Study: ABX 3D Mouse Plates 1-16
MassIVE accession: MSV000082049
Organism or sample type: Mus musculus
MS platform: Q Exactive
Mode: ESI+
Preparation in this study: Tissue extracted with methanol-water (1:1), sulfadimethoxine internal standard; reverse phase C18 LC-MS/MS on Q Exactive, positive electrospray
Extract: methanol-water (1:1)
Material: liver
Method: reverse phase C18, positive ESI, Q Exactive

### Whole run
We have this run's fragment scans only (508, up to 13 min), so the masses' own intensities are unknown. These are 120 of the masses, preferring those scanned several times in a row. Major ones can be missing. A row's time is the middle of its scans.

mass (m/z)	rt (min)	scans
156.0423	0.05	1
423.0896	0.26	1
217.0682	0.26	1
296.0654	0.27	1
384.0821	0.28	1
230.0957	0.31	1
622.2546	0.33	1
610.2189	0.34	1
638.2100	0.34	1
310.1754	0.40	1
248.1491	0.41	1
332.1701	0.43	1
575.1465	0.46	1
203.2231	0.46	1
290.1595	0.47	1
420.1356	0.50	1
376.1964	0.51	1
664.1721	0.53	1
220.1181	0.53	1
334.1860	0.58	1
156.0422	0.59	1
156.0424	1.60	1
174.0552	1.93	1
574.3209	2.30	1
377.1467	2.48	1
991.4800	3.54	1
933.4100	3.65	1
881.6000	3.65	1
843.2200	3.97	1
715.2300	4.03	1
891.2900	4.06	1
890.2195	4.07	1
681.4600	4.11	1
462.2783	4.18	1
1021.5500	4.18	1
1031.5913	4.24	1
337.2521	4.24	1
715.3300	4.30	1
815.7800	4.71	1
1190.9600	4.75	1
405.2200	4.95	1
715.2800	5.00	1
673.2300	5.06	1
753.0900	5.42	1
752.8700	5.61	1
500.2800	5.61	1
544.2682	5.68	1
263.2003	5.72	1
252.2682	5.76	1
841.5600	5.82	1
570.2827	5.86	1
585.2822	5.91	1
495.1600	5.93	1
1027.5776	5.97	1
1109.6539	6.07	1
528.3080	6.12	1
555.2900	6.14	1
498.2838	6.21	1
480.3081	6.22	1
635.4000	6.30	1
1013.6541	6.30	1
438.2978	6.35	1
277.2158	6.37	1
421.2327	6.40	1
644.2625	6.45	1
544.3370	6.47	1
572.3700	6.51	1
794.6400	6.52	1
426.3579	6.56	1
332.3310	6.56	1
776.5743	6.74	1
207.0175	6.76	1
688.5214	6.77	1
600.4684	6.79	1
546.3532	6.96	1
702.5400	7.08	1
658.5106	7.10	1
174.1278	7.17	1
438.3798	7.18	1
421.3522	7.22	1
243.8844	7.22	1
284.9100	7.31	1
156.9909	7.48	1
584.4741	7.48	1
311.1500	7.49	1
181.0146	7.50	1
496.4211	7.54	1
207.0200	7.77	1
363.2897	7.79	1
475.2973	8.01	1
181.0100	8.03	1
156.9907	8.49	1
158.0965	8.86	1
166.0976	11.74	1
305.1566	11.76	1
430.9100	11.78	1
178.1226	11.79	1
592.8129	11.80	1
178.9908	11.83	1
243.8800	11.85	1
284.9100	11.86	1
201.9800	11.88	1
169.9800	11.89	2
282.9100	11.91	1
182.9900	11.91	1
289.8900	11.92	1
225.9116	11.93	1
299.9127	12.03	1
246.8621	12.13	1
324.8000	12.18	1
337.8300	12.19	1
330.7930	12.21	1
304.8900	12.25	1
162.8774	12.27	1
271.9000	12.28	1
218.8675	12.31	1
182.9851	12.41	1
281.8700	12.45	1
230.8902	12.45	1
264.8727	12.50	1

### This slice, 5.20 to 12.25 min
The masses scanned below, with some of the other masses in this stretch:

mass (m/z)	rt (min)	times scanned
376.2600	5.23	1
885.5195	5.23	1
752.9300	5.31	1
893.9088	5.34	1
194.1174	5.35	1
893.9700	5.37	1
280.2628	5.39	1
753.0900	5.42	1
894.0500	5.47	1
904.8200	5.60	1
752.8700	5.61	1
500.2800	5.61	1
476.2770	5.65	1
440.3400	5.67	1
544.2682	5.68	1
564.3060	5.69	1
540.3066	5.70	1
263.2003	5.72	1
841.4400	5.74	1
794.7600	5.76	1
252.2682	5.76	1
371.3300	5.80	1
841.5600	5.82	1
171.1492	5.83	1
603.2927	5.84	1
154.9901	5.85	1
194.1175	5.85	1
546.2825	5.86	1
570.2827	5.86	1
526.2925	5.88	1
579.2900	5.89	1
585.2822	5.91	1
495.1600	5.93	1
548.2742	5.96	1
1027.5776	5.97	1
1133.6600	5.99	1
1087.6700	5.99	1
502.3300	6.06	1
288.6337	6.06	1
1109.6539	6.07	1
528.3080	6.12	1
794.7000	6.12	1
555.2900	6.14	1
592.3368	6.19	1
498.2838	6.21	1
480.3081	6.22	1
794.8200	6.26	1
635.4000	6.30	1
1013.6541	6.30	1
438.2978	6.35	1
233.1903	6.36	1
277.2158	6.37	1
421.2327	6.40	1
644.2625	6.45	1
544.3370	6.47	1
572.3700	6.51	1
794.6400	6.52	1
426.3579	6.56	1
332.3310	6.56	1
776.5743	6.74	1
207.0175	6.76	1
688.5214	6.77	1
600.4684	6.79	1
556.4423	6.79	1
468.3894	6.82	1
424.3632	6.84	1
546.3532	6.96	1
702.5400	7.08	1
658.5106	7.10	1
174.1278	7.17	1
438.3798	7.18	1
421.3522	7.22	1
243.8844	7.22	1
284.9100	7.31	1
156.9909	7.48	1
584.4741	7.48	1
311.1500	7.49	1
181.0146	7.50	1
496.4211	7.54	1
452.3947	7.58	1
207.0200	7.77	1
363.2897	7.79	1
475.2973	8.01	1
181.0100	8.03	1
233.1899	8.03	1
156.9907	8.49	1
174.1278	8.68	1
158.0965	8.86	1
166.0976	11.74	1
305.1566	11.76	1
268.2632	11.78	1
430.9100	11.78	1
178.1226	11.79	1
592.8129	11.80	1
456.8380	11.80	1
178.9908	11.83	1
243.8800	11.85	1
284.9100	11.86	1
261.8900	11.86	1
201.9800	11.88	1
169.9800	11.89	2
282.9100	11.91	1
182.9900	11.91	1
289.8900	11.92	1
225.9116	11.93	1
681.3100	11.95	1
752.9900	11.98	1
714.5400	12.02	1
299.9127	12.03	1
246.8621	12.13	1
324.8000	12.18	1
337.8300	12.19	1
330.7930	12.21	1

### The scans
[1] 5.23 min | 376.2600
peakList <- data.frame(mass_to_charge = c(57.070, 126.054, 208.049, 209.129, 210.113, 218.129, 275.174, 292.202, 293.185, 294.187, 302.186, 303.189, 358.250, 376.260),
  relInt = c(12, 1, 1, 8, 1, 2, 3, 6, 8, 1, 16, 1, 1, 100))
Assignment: Likely CC(C)(C)C(=O)Nc1cc(NC(=O)C(C)(C)C)cc(NC(=O)C(C)(C)C)c1 (C21H33N3O3, [M+H]+). (p = 0.76). Likely class: Benzene and substituted derivatives.
Peaks:
m/z 376.260 C21H34N3O3+ precursor
m/z 358.250 C21H32N3O2+ loss of H2O
m/z 302.186 C17H24N3O2+ loss of C4H10O
m/z 293.185 C16H25N2O3+ loss of C5H9N
m/z 292.202 C16H26N3O2+ (*Nc1cc(NC(=O)C(C)(C)C)cc(NC(=O)C(C)(C)C)c1)
m/z 275.174 C16H23N2O2+ (*c1cc(NC(=O)C(C)(C)C)cc(NC(=O)C(C)(C)C)c1)
m/z 218.129 C12H16N3O+
m/z 210.113 C11H16NO3+
m/z 209.129 C11H17N2O2+
m/z 126.054 C6H8NO2+
m/z 57.070 C4H9+ (*C(C)(C)C)
Ranked candidates for C21H33N3O3 [M+H]+:
CC(C)(C)C(=O)Nc1cc(NC(=O)C(C)(C)C)cc(NC(=O)C(C)(C)C)c1, p=0.76
something else, p=0.24

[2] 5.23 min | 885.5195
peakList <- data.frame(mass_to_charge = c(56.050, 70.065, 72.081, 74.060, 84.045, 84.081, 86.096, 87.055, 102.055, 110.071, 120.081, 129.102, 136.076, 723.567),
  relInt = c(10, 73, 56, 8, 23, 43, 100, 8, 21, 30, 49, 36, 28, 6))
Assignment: Low-mass fragments fit 136.076 C8H10NO+, 129.102 C6H13N2O+, 120.081 C8H10N+, 110.071 C5H8N3+, 102.055 C4H8NO2+, 87.055 C3H7N2O+, 86.096 C5H12N+, 84.081 C5H10N+, 84.045 C4H6NO+, 74.060 C3H8NO+, 72.081 C4H10N+, 70.065 C4H8N+, 56.050 C3H6N+. No formula scored well. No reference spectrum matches.

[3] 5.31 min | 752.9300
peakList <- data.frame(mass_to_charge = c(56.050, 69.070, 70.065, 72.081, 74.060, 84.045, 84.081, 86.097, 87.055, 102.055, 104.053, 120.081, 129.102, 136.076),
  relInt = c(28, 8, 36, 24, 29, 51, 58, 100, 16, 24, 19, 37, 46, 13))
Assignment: Low-mass fragments fit 136.076 C8H10NO+, 129.102 C6H13N2O+, 120.081 C8H10N+, 102.055 C4H8NO2+, 87.055 C3H7N2O+, 86.097 C5H12N+, 84.081 C5H10N+, 84.045 C4H6NO+, 74.060 C3H8NO+, 72.081 C4H10N+, 70.065 C4H8N+, 69.070 C5H9+, 56.050 C3H6N+. No formula scored well. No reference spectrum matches.

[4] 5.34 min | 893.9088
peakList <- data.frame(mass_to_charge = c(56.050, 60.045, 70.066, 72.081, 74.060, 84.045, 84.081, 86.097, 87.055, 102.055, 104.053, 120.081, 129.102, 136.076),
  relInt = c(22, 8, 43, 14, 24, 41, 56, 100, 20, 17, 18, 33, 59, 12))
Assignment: Low-mass fragments fit 136.076 C8H10NO+, 129.102 C6H13N2O+, 120.081 C8H10N+, 102.055 C4H8NO2+, 87.055 C3H7N2O+, 86.097 C5H12N+, 84.081 C5H10N+, 84.045 C4H6NO+, 74.060 C3H8NO+, 72.081 C4H10N+, 70.066 C4H8N+, 60.045 C2H6NO+, 56.050 C3H6N+. No formula scored well. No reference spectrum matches.

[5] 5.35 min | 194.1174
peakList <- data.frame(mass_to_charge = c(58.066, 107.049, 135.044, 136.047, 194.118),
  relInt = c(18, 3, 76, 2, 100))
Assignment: [M]+ of C11H16NO2; best candidate, uncertain: (4-carboxyphenyl)methyl-trimethylazanium, C[N+](C)(C)Cc1ccc(C(=O)O)cc1. (p = 0.58).
Peaks:
m/z 194.118 C11H16NO2+ precursor
m/z 135.044 C8H7O2+ loss of C3H9N
m/z 107.049 C7H7O+ loss of C4H9NO
m/z 58.066 C3H8N+
Ranked candidates for C11H16NO2 [M]+:
(4-carboxyphenyl)methyl-trimethylazanium, C[N+](C)(C)Cc1ccc(C(=O)O)cc1, p=0.58
(3-carboxyphenyl)methyl-trimethylazanium, C[N+](C)(C)Cc1cccc(C(=O)O)c1, p=0.06
something else, p=0.36

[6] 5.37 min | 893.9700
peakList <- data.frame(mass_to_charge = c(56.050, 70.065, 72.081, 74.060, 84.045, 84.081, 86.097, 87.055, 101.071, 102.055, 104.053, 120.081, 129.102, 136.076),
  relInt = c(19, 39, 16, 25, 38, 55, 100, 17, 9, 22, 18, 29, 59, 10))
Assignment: Low-mass fragments fit 136.076 C8H10NO+, 129.102 C6H13N2O+, 120.081 C8H10N+, 102.055 C4H8NO2+, 101.071 C4H9N2O+, 87.055 C3H7N2O+, 86.097 C5H12N+, 84.081 C5H10N+, 84.045 C4H6NO+, 74.060 C3H8NO+, 72.081 C4H10N+, 70.065 C4H8N+, 56.050 C3H6N+. No formula scored well. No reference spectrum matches.

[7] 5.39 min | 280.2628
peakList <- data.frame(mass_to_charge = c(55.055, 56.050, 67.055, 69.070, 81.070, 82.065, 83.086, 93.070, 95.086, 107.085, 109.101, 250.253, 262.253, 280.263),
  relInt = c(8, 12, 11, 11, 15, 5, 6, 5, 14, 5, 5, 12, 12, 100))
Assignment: Tentatively the lipid SPB 18:2;O2 (C18H35NO2, [M+H-H2O]+). (p = 0.67).
Peaks:
m/z 280.263 C18H34NO+ precursor
m/z 262.253 C18H32N+ loss of H2O
m/z 250.253 C17H32N+ loss of CH2O
m/z 109.101 C8H13+
m/z 107.085 C8H11+
m/z 95.086 C7H11+
m/z 93.070 C7H9+
m/z 83.086 C6H11+
m/z 82.065 C5H8N+
m/z 81.070 C6H9+
m/z 69.070 C5H9+
m/z 67.055 C5H7+
m/z 56.050 C3H6N+
m/z 55.055 C4H7+

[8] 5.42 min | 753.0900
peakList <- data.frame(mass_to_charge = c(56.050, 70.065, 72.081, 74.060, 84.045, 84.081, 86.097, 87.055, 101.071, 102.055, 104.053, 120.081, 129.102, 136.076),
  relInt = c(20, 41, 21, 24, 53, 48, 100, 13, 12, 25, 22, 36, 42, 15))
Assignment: Low-mass fragments fit 136.076 C8H10NO+, 129.102 C6H13N2O+, 120.081 C8H10N+, 102.055 C4H8NO2+, 101.071 C4H9N2O+, 87.055 C3H7N2O+, 86.097 C5H12N+, 84.081 C5H10N+, 84.045 C4H6NO+, 74.060 C3H8NO+, 72.081 C4H10N+, 70.065 C4H8N+, 56.050 C3H6N+. No formula scored well. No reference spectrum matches.

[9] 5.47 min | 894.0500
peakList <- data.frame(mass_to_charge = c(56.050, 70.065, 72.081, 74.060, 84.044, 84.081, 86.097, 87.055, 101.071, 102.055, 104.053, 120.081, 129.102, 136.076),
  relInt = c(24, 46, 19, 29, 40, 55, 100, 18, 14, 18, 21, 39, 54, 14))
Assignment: Low-mass fragments fit 136.076 C8H10NO+, 129.102 C6H13N2O+, 120.081 C8H10N+, 102.055 C4H8NO2+, 101.071 C4H9N2O+, 87.055 C3H7N2O+, 86.097 C5H12N+, 84.081 C5H10N+, 84.044 C4H6NO+, 74.060 C3H8NO+, 72.081 C4H10N+, 70.065 C4H8N+, 56.050 C3H6N+. No formula scored well. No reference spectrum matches.

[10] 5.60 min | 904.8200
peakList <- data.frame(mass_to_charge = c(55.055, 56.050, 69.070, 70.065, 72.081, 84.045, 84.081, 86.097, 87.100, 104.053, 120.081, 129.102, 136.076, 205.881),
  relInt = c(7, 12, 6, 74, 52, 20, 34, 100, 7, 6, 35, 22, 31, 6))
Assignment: Low-mass fragments fit 136.076 C8H10NO+, 129.102 C6H13N2O+, 120.081 C8H10N+, 86.097 C5H12N+, 84.081 C5H10N+, 84.045 C4H6NO+, 72.081 C4H10N+, 70.065 C4H8N+, 69.070 C5H9+, 56.050 C3H6N+, 55.055 C4H7+. No formula scored well. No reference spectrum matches.

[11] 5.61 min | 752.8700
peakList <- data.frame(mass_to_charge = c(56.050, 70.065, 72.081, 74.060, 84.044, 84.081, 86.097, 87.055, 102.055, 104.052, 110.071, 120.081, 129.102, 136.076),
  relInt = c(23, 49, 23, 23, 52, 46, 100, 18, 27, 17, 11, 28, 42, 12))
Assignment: Low-mass fragments fit 136.076 C8H10NO+, 129.102 C6H13N2O+, 120.081 C8H10N+, 110.071 C5H8N3+, 102.055 C4H8NO2+, 87.055 C3H7N2O+, 86.097 C5H12N+, 84.081 C5H10N+, 84.044 C4H6NO+, 74.060 C3H8NO+, 72.081 C4H10N+, 70.065 C4H8N+, 56.050 C3H6N+. No formula scored well. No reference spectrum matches.

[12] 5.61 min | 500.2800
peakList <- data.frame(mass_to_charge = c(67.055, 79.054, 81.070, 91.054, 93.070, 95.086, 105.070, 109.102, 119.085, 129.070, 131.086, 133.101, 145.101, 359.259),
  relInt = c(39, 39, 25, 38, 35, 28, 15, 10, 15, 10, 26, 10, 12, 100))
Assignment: Formula candidates: C32H38NO4+ 0.64. If C32H38NO4+: assigned product ions: 145.101 C11H13+, 133.101 C10H13+, 131.086 C10H11+, 129.070 C10H9+, 119.085 C9H11+, 109.102 C8H13+, 105.070 C8H9+, 95.086 C7H11+, 93.070 C7H9+, 91.054 C7H7+, 81.070 C6H9+, 79.054 C6H7+, 67.055 C5H7+. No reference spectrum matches.

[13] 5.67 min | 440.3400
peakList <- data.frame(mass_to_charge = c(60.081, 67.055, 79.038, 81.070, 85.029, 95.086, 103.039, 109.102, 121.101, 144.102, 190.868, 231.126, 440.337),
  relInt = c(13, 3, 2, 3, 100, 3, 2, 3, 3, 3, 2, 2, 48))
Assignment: Low-mass fragments fit 85.029 C4H5O2+, 60.081 C3H10N+. No formula scored well. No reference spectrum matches.

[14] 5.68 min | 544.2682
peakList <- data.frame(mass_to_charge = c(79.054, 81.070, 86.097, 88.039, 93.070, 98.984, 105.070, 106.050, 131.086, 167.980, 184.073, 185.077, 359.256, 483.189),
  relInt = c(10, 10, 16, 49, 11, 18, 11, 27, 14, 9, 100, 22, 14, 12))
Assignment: Probably LPS 20:5, C26H42NO9P, as [M+H]+. (p = 0.76).
Peaks:
m/z 184.073 C5H15NO4P+
m/z 131.086 C10H11+
m/z 106.050 C3H8NO3+
m/z 105.070 C8H9+
m/z 98.984 H4O4P+
m/z 93.070 C7H9+
m/z 88.039 C3H6NO2+
m/z 86.097 C5H12N+
m/z 81.070 C6H9+
m/z 79.054 C6H7+

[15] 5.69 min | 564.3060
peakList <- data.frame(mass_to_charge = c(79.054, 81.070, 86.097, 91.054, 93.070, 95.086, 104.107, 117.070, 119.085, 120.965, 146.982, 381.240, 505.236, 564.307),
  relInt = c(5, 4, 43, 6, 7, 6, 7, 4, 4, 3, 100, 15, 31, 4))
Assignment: Low-mass fragments fit 104.107 C5H14NO+, 95.086 C7H11+, 93.070 C7H9+, 91.054 C7H7+, 86.097 C5H12N+. No formula scored well. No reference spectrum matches.

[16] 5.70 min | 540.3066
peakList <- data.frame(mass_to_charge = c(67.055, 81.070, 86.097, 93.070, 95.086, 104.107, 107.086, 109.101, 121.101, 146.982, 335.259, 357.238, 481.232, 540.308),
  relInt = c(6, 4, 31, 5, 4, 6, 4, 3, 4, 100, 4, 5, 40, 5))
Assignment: Tentatively the lipid LPC 18:3 (C26H48NO7P, [M+Na]+). (p = 0.64).
Peaks:
m/z 540.308 C26H48NNaO7P+ precursor
m/z 481.232 C23H39NaO7P+ loss of C3H9N
m/z 335.259 C21H35O3+
m/z 146.982 C2H5NaO4P+
m/z 121.101 C9H13+
m/z 107.086 C8H11+
m/z 104.107 C5H14NO+
m/z 95.086 C7H11+
m/z 93.070 C7H9+
m/z 86.097 C5H12N+
m/z 81.070 C6H9+
m/z 67.055 C5H7+

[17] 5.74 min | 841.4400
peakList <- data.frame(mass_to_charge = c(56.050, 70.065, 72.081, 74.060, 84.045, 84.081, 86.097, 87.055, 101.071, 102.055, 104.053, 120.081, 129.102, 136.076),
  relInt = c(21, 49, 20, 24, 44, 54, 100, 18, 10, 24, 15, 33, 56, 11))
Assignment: Low-mass fragments fit 136.076 C8H10NO+, 129.102 C6H13N2O+, 120.081 C8H10N+, 102.055 C4H8NO2+, 101.071 C4H9N2O+, 87.055 C3H7N2O+, 86.097 C5H12N+, 84.081 C5H10N+, 84.045 C4H6NO+, 74.060 C3H8NO+, 72.081 C4H10N+, 70.065 C4H8N+, 56.050 C3H6N+. No formula scored well. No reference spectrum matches.

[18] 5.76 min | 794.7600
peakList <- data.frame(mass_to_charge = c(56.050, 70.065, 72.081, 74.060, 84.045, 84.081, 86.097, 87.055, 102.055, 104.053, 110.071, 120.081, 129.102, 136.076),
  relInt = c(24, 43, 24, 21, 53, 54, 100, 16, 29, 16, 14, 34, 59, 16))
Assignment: Low-mass fragments fit 136.076 C8H10NO+, 129.102 C6H13N2O+, 120.081 C8H10N+, 110.071 C5H8N3+, 102.055 C4H8NO2+, 87.055 C3H7N2O+, 86.097 C5H12N+, 84.081 C5H10N+, 84.045 C4H6NO+, 74.060 C3H8NO+, 72.081 C4H10N+, 70.065 C4H8N+, 56.050 C3H6N+. No formula scored well. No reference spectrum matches.

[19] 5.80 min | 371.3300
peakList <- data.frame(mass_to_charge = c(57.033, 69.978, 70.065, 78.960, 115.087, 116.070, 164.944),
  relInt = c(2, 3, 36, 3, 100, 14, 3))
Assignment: Low-mass fragments fit 116.070 C5H10NO2+, 115.087 C5H11N2O+, 70.065 C4H8N+. No formula scored well. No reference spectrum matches.

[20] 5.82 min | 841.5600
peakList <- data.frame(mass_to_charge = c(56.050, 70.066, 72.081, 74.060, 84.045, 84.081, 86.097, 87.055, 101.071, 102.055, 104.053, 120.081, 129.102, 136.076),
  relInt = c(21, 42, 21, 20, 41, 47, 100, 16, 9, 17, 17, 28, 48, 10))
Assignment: Low-mass fragments fit 136.076 C8H10NO+, 129.102 C6H13N2O+, 120.081 C8H10N+, 102.055 C4H8NO2+, 101.071 C4H9N2O+, 87.055 C3H7N2O+, 86.097 C5H12N+, 84.081 C5H10N+, 84.045 C4H6NO+, 74.060 C3H8NO+, 72.081 C4H10N+, 70.066 C4H8N+, 56.050 C3H6N+. No formula scored well. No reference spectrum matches.

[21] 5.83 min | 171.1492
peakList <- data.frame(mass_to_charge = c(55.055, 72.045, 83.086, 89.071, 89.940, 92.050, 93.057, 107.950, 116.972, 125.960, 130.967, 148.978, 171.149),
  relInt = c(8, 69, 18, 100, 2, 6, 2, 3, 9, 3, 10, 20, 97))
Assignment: [M+H]+ of C9H18N2O; best candidate, uncertain: 3-Cyclohexyl-1,1-dimethylurea, CN(C)C(=O)NC1CCCCC1. (p = 0.58).
Peaks:
m/z 171.149 C9H19N2O+ precursor
m/z 92.050 C6H6N+
m/z 89.071 C3H9N2O+ loss of C6H10
m/z 83.086 C6H11+ loss of C3H8N2O
m/z 72.045 C3H6NO+ loss of C6H13N
m/z 55.055 C4H7+
Ranked candidates for C9H18N2O [M+H]+:
3-Cyclohexyl-1,1-dimethylurea, CN(C)C(=O)NC1CCCCC1, p=0.58
something else, p=0.42

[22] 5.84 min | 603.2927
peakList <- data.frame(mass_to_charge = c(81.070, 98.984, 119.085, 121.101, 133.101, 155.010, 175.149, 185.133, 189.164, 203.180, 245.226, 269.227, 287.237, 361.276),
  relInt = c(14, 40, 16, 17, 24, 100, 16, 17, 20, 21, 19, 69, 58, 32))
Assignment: Best ion formula, uncertain: C29H48O11P+. (p = 0.69).
Peaks:
m/z 287.237 C20H31O+
m/z 269.227 C20H29+
m/z 245.226 C18H29+
m/z 203.180 C15H23+
m/z 189.164 C14H21+
m/z 185.133 C14H17+
m/z 175.149 C13H19+
m/z 155.010 C3H8O5P+
m/z 133.101 C10H13+
m/z 121.101 C9H13+
m/z 119.085 C9H11+
m/z 98.984 H4O4P+
m/z 81.070 C6H9+

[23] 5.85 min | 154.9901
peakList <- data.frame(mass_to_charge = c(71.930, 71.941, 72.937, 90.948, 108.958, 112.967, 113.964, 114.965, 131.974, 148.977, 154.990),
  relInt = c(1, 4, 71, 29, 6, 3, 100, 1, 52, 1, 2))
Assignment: Likely inorganic or metal-containing ion. (p = 0.80)

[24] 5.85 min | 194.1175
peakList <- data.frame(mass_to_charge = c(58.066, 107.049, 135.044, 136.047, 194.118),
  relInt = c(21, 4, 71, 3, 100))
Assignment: [M]+ of C11H16NO2; best candidate, uncertain: (4-carboxyphenyl)methyl-trimethylazanium, C[N+](C)(C)Cc1ccc(C(=O)O)cc1. (p = 0.58).
Peaks:
m/z 194.118 C11H16NO2+ precursor
m/z 135.044 C8H7O2+ loss of C3H9N
m/z 107.049 C7H7O+ loss of C4H9NO
m/z 58.066 C3H8N+
Ranked candidates for C11H16NO2 [M]+:
(4-carboxyphenyl)methyl-trimethylazanium, C[N+](C)(C)Cc1ccc(C(=O)O)cc1, p=0.58
(3-carboxyphenyl)methyl-trimethylazanium, C[N+](C)(C)Cc1cccc(C(=O)O)c1, p=0.06
something else, p=0.36

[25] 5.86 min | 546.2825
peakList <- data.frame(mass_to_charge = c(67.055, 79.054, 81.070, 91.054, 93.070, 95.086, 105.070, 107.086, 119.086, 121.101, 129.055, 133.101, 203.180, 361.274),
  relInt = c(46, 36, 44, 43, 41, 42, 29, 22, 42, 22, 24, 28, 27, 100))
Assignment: Tentatively the lipid LPS 20:4 (C26H44NO9P, [M+H]+). (p = 0.54).
Peaks:
m/z 361.274 C23H37O3+
m/z 203.180 C15H23+
m/z 133.101 C10H13+
m/z 129.055 C6H9O3+
m/z 121.101 C9H13+
m/z 119.086 C9H11+
m/z 107.086 C8H11+
m/z 105.070 C8H9+
m/z 95.086 C7H11+
m/z 93.070 C7H9+
m/z 91.054 C7H7+
m/z 81.070 C6H9+
m/z 79.054 C6H7+
m/z 67.055 C5H7+

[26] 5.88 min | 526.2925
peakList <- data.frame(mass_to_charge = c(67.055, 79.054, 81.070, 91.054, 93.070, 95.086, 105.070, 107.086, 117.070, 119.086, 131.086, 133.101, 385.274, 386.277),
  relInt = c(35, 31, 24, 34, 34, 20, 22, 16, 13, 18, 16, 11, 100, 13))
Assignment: Level 3: LPE 22:6 | C27H44NO7P | [M+H]+.
Peaks:
m/z 385.274 C25H37O3+
m/z 133.101 C10H13+
m/z 131.086 C10H11+
m/z 119.086 C9H11+
m/z 117.070 C9H9+
m/z 107.086 C8H11+
m/z 105.070 C8H9+
m/z 95.086 C7H11+
m/z 93.070 C7H9+
m/z 91.054 C7H7+
m/z 81.070 C6H9+
m/z 79.054 C6H7+
m/z 67.055 C5H7+

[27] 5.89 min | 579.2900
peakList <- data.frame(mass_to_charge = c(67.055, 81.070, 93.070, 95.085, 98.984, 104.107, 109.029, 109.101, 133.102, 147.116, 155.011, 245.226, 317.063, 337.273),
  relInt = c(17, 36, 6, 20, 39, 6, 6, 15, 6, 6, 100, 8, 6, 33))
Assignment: Best ion formula, uncertain: C27H48O11P+. (p = 0.81). Likely class: Glycerophospholipids.
Peaks:
m/z 337.273 C21H37O3+
m/z 317.063 C9H18O10P+
m/z 245.226 C18H29+
m/z 155.011 C3H8O5P+
m/z 147.116 C11H15+
m/z 133.102 C10H13+
m/z 109.101 C8H13+
m/z 109.029 C6H5O2+
m/z 98.984 H4O4P+
m/z 95.085 C7H11+
m/z 93.070 C7H9+
m/z 81.070 C6H9+
m/z 67.055 C5H7+

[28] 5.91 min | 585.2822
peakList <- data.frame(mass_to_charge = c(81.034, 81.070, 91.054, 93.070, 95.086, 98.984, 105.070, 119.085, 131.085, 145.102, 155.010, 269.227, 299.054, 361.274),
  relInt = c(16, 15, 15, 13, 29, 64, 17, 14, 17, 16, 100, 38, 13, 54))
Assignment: Tentatively the lipid LPI 20:4 (C29H49O12P, [M+H-2H2O]+). (p = 0.58).
Peaks:
m/z 361.274 C23H37O3+
m/z 299.054 C9H16O9P+
m/z 269.227 C20H29+
m/z 155.010 C3H8O5P+
m/z 145.102 C11H13+
m/z 131.085 C10H11+
m/z 119.085 C9H11+
m/z 105.070 C8H9+
m/z 98.984 H4O4P+
m/z 95.086 C7H11+
m/z 93.070 C7H9+
m/z 91.054 C7H7+
m/z 81.070 C6H9+
m/z 81.034 C5H5O+

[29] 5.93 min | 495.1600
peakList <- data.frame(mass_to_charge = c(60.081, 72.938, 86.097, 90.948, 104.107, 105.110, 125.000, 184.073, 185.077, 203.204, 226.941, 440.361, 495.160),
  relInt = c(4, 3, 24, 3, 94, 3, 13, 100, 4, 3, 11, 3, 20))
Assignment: Low-mass fragments fit 104.107 C5H14NO+, 86.097 C5H12N+. No formula scored well. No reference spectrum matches.

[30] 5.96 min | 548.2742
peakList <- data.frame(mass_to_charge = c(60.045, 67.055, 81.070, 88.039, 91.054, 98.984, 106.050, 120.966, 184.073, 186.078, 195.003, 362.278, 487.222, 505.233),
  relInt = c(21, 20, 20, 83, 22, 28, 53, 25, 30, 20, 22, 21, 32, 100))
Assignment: Appears at about the same time as scan 26, and the two masses fit one molecule, C27H44NO7P, as [M+H]+ there and [M+Na]+ here. The ion is then C27H44NNaO7P+.
Peaks:
m/z 505.233 C25H39NaO7P+ loss of C2H5N
m/z 487.222 C25H37NaO6P+ loss of C2H7NO
m/z 195.003 C3H9NaO6P+
m/z 106.050 C3H8NO3+
m/z 91.054 C7H7+
m/z 88.039 C3H6NO2+
m/z 81.070 C6H9+
m/z 67.055 C5H7+
m/z 60.045 C2H6NO+

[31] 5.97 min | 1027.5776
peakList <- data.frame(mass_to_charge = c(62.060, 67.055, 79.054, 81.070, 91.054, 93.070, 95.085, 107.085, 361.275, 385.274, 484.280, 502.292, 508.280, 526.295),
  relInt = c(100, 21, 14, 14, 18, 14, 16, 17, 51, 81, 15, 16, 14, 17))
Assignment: Low-mass fragments fit 107.085 C8H11+, 95.085 C7H11+, 93.070 C7H9+, 91.054 C7H7+, 81.070 C6H9+, 79.054 C6H7+, 67.055 C5H7+, 62.060 C2H8NO+. No formula scored well. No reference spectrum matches.

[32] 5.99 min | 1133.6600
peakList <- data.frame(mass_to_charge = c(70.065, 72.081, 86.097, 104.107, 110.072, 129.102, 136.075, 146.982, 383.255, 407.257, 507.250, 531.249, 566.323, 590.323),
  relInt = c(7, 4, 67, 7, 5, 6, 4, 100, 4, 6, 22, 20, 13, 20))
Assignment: Low-mass fragments fit 129.102 C6H13N2O+, 104.107 C5H14NO+, 86.097 C5H12N+, 70.065 C4H8N+. No formula scored well. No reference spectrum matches.

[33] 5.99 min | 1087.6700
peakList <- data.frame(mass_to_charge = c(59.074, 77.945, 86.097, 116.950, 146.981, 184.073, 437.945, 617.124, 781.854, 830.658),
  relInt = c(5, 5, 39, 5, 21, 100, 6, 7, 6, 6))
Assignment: Probably LPC 20:4, C28H50NO7P, as [2M+H]+. This ion alone may not settle the call. (p = 0.74).
Peaks:
m/z 184.073 C5H15NO4P+
m/z 86.097 C5H12N+

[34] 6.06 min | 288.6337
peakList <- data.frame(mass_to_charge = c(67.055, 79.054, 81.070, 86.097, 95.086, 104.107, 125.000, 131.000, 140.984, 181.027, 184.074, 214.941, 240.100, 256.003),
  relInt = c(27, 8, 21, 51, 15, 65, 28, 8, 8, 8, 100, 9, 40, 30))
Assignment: Low-mass fragments fit 86.097 C5H12N+, 81.070 C6H9+, 79.054 C6H7+, 67.055 C5H7+. No formula scored well. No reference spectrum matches.

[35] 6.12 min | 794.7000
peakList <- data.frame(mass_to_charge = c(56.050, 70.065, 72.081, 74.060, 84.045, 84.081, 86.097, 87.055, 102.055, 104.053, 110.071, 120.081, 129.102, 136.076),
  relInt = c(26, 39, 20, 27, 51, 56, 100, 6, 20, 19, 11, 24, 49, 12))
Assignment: Low-mass fragments fit 136.076 C8H10NO+, 129.102 C6H13N2O+, 120.081 C8H10N+, 110.071 C5H8N3+, 102.055 C4H8NO2+, 87.055 C3H7N2O+, 86.097 C5H12N+, 84.081 C5H10N+, 84.045 C4H6NO+, 74.060 C3H8NO+, 72.081 C4H10N+, 70.065 C4H8N+, 56.050 C3H6N+. No formula scored well. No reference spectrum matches.

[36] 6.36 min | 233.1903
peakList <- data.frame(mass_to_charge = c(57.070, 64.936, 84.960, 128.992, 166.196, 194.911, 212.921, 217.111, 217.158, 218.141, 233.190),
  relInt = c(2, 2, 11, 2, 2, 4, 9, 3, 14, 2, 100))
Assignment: Best ion formula, uncertain: C16H25O+. The call may need more than this one scan.

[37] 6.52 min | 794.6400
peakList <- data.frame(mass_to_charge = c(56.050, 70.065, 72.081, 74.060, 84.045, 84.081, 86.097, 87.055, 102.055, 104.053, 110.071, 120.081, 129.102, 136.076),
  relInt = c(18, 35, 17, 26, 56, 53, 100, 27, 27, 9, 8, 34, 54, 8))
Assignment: Low-mass fragments fit 136.076 C8H10NO+, 129.102 C6H13N2O+, 120.081 C8H10N+, 110.071 C5H8N3+, 102.055 C4H8NO2+, 87.055 C3H7N2O+, 86.097 C5H12N+, 84.081 C5H10N+, 84.045 C4H6NO+, 74.060 C3H8NO+, 72.081 C4H10N+, 70.065 C4H8N+, 56.050 C3H6N+. No formula scored well. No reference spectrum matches.

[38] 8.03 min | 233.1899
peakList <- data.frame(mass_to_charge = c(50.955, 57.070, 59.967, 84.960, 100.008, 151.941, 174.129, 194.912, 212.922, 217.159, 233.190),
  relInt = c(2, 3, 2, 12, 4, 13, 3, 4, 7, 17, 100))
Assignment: Ion formula C16H25O+; adduct and structure open. This scan alone may not settle the call.

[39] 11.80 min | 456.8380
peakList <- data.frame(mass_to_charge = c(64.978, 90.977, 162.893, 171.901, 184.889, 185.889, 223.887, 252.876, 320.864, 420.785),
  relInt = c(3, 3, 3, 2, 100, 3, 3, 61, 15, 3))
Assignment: Likely inorganic or metal-containing ion. (p = 0.80)

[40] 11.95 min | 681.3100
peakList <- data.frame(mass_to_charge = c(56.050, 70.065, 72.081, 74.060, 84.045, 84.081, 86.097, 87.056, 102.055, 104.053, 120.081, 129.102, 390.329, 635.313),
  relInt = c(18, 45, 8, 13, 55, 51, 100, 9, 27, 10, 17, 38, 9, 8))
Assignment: Low-mass fragments fit 129.102 C6H13N2O+, 120.081 C8H10N+, 102.055 C4H8NO2+, 87.056 C3H7N2O+, 86.097 C5H12N+, 84.081 C5H10N+, 84.045 C4H6NO+, 74.060 C3H8NO+, 72.081 C4H10N+, 70.065 C4H8N+, 56.050 C3H6N+. No formula scored well. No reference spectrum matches.

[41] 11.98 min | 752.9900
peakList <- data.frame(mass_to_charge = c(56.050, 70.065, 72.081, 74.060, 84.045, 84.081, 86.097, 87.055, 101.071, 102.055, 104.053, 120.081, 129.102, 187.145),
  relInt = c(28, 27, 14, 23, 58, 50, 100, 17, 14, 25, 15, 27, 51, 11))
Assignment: Low-mass fragments fit 129.102 C6H13N2O+, 120.081 C8H10N+, 102.055 C4H8NO2+, 101.071 C4H9N2O+, 87.055 C3H7N2O+, 86.097 C5H12N+, 84.081 C5H10N+, 84.045 C4H6NO+, 74.060 C3H8NO+, 72.081 C4H10N+, 70.065 C4H8N+, 56.050 C3H6N+. No formula scored well. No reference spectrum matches.

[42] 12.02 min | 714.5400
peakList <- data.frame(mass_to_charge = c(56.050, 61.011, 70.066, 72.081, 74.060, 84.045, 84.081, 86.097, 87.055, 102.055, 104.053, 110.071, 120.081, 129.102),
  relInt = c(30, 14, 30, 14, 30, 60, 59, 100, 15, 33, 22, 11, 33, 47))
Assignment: Low-mass fragments fit 129.102 C6H13N2O+, 120.081 C8H10N+, 110.071 C5H8N3+, 102.055 C4H8NO2+, 87.055 C3H7N2O+, 86.097 C5H12N+, 84.081 C5H10N+, 84.045 C4H6NO+, 74.060 C3H8NO+, 72.081 C4H10N+, 70.066 C4H8N+, 56.050 C3H6N+. No formula scored well. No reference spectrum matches.

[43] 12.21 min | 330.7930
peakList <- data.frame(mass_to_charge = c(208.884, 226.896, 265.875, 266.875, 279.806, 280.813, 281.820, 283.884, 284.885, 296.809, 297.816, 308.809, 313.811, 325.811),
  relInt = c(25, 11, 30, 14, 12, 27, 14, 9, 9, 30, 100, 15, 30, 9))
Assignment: Likely inorganic or metal-containing ion. (p = 0.80)

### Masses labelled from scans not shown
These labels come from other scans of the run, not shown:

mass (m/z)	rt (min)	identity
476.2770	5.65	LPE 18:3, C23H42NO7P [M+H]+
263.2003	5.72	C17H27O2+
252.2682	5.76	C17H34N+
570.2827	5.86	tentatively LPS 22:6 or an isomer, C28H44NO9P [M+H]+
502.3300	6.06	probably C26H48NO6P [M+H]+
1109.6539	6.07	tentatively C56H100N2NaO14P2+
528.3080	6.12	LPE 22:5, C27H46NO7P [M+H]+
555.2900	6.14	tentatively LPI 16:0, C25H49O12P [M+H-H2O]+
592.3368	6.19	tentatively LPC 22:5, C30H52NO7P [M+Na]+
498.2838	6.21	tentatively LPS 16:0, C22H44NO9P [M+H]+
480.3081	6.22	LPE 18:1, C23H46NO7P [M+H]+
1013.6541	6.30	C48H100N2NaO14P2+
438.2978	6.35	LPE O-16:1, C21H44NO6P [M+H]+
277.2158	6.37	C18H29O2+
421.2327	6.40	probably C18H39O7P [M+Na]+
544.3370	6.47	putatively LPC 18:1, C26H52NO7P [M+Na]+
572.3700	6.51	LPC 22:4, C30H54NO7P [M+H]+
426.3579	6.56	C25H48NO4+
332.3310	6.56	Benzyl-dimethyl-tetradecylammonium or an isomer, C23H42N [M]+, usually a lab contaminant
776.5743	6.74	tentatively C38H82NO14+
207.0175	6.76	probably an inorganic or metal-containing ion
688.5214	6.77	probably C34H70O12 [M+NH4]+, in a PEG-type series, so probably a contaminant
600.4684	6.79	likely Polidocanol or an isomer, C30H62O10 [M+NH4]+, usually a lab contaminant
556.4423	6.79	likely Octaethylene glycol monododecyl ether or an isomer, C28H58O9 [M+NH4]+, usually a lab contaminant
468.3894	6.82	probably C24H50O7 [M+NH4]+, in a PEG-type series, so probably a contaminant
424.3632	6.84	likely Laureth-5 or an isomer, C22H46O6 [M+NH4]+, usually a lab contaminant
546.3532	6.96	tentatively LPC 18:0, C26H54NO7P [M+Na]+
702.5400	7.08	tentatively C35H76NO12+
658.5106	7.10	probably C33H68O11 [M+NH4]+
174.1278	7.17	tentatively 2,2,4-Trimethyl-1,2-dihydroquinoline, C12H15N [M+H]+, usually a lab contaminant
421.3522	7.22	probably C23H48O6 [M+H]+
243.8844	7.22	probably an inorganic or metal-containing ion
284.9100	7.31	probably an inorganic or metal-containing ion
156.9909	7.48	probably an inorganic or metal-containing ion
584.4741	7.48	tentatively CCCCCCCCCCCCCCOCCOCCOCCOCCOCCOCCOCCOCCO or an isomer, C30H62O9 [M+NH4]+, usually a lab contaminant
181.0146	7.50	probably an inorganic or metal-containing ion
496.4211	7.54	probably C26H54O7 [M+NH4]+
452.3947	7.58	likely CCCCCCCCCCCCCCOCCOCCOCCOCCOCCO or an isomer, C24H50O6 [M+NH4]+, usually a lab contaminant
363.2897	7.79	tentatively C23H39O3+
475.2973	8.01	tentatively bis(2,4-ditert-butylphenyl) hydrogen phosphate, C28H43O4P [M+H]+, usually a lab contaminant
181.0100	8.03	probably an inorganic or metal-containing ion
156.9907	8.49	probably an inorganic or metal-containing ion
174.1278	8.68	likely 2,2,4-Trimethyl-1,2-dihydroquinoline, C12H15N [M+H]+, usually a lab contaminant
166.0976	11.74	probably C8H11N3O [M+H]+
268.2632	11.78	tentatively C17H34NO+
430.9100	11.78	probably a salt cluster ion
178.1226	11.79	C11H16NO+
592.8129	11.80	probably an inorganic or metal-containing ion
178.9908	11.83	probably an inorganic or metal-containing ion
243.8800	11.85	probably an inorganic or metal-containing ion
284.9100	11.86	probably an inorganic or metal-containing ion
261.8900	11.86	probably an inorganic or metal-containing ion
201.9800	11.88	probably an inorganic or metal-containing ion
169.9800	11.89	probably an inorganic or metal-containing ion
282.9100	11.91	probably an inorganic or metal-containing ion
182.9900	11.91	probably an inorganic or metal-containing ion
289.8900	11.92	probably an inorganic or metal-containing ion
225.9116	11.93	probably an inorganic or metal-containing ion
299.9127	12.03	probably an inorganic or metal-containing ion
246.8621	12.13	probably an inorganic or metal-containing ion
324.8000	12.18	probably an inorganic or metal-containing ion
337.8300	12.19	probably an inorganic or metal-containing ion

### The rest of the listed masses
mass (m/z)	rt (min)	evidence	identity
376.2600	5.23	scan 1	likely CC(C)(C)C(=O)Nc1cc(NC(=O)C(C)(C)C)cc(NC(=O)C(C)(C)C)c1, C21H33N3O3 [M+H]+, usually a lab contaminant
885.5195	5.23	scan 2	unknown
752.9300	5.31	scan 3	unknown
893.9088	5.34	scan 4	unknown
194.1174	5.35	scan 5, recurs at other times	tentatively (4-carboxyphenyl)methyl-trimethylazanium, C11H16NO2 [M]+, usually a lab contaminant (perhaps background, or a peak's tail)
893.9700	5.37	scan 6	unknown
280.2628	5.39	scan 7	tentatively SPB 18:2;O2, C18H35NO2 [M+H-H2O]+
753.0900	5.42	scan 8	unknown
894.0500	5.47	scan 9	unknown
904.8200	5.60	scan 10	unknown
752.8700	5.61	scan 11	unknown
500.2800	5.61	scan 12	unknown
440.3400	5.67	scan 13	unknown
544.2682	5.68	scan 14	likely LPS 20:5, C26H42NO9P [M+H]+
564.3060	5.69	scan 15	unknown
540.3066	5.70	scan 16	tentatively LPC 18:3, C26H48NO7P [M+Na]+
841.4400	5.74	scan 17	unknown
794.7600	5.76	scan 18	unknown
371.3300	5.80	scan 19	unknown
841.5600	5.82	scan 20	unknown
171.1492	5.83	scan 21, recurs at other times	tentatively 3-Cyclohexyl-1,1-dimethylurea, C9H18N2O [M+H]+ (perhaps background, or a peak's tail)
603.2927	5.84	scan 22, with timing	probably [M+H-H2O]+ of the molecule that gives 585.2822 (tentatively LPI 20:4)
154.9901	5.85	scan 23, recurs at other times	probably an inorganic or metal-containing ion (perhaps background, or a peak's tail)
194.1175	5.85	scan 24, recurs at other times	tentatively (4-carboxyphenyl)methyl-trimethylazanium, C11H16NO2 [M]+, usually a lab contaminant (perhaps background, or a peak's tail)
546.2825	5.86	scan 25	tentatively LPS 20:4, C26H44NO9P [M+H]+
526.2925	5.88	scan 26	LPE 22:6, C27H44NO7P [M+H]+
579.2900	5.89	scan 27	tentatively C27H48O11P+
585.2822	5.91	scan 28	tentatively LPI 20:4, C29H49O12P [M+H-2H2O]+
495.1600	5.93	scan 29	unknown
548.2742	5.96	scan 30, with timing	probably [M+Na]+ of the molecule that gives 526.2925 (LPE 22:6)
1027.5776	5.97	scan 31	unknown
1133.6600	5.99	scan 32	unknown
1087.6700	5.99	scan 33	likely LPC 20:4, C28H50NO7P [2M+H]+
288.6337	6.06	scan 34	unknown
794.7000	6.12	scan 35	unknown
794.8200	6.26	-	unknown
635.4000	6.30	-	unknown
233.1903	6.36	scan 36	tentatively C16H25O+
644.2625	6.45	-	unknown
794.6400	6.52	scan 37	unknown
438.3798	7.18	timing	probably [M+NH4]+ of the molecule that gives 421.3522 (C23H48O6)
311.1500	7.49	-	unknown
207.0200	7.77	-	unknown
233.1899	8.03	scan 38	probably C16H25O+
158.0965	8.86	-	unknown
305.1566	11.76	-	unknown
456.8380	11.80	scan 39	probably an inorganic or metal-containing ion
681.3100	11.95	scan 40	unknown
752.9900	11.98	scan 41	unknown
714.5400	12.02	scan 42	unknown
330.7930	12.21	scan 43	probably an inorganic or metal-containing ion

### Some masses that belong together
- At 5.88 min, 2 masses probably come from one molecule, LPE 22:6 (C27H44NO7P): 526.2925 [M+H]+ and 548.2742 [M+Na]+.
- At 5.91 min, 2 masses probably come from one molecule, tentatively LPI 20:4 (C29H49O12P): 585.2822 [M+H-2H2O]+ and 603.2927 [M+H-H2O]+.
- At 7.22 min, 2 masses probably come from one molecule, C23H48O6: 421.3522 [M+H]+ and 438.3798 [M+NH4]+.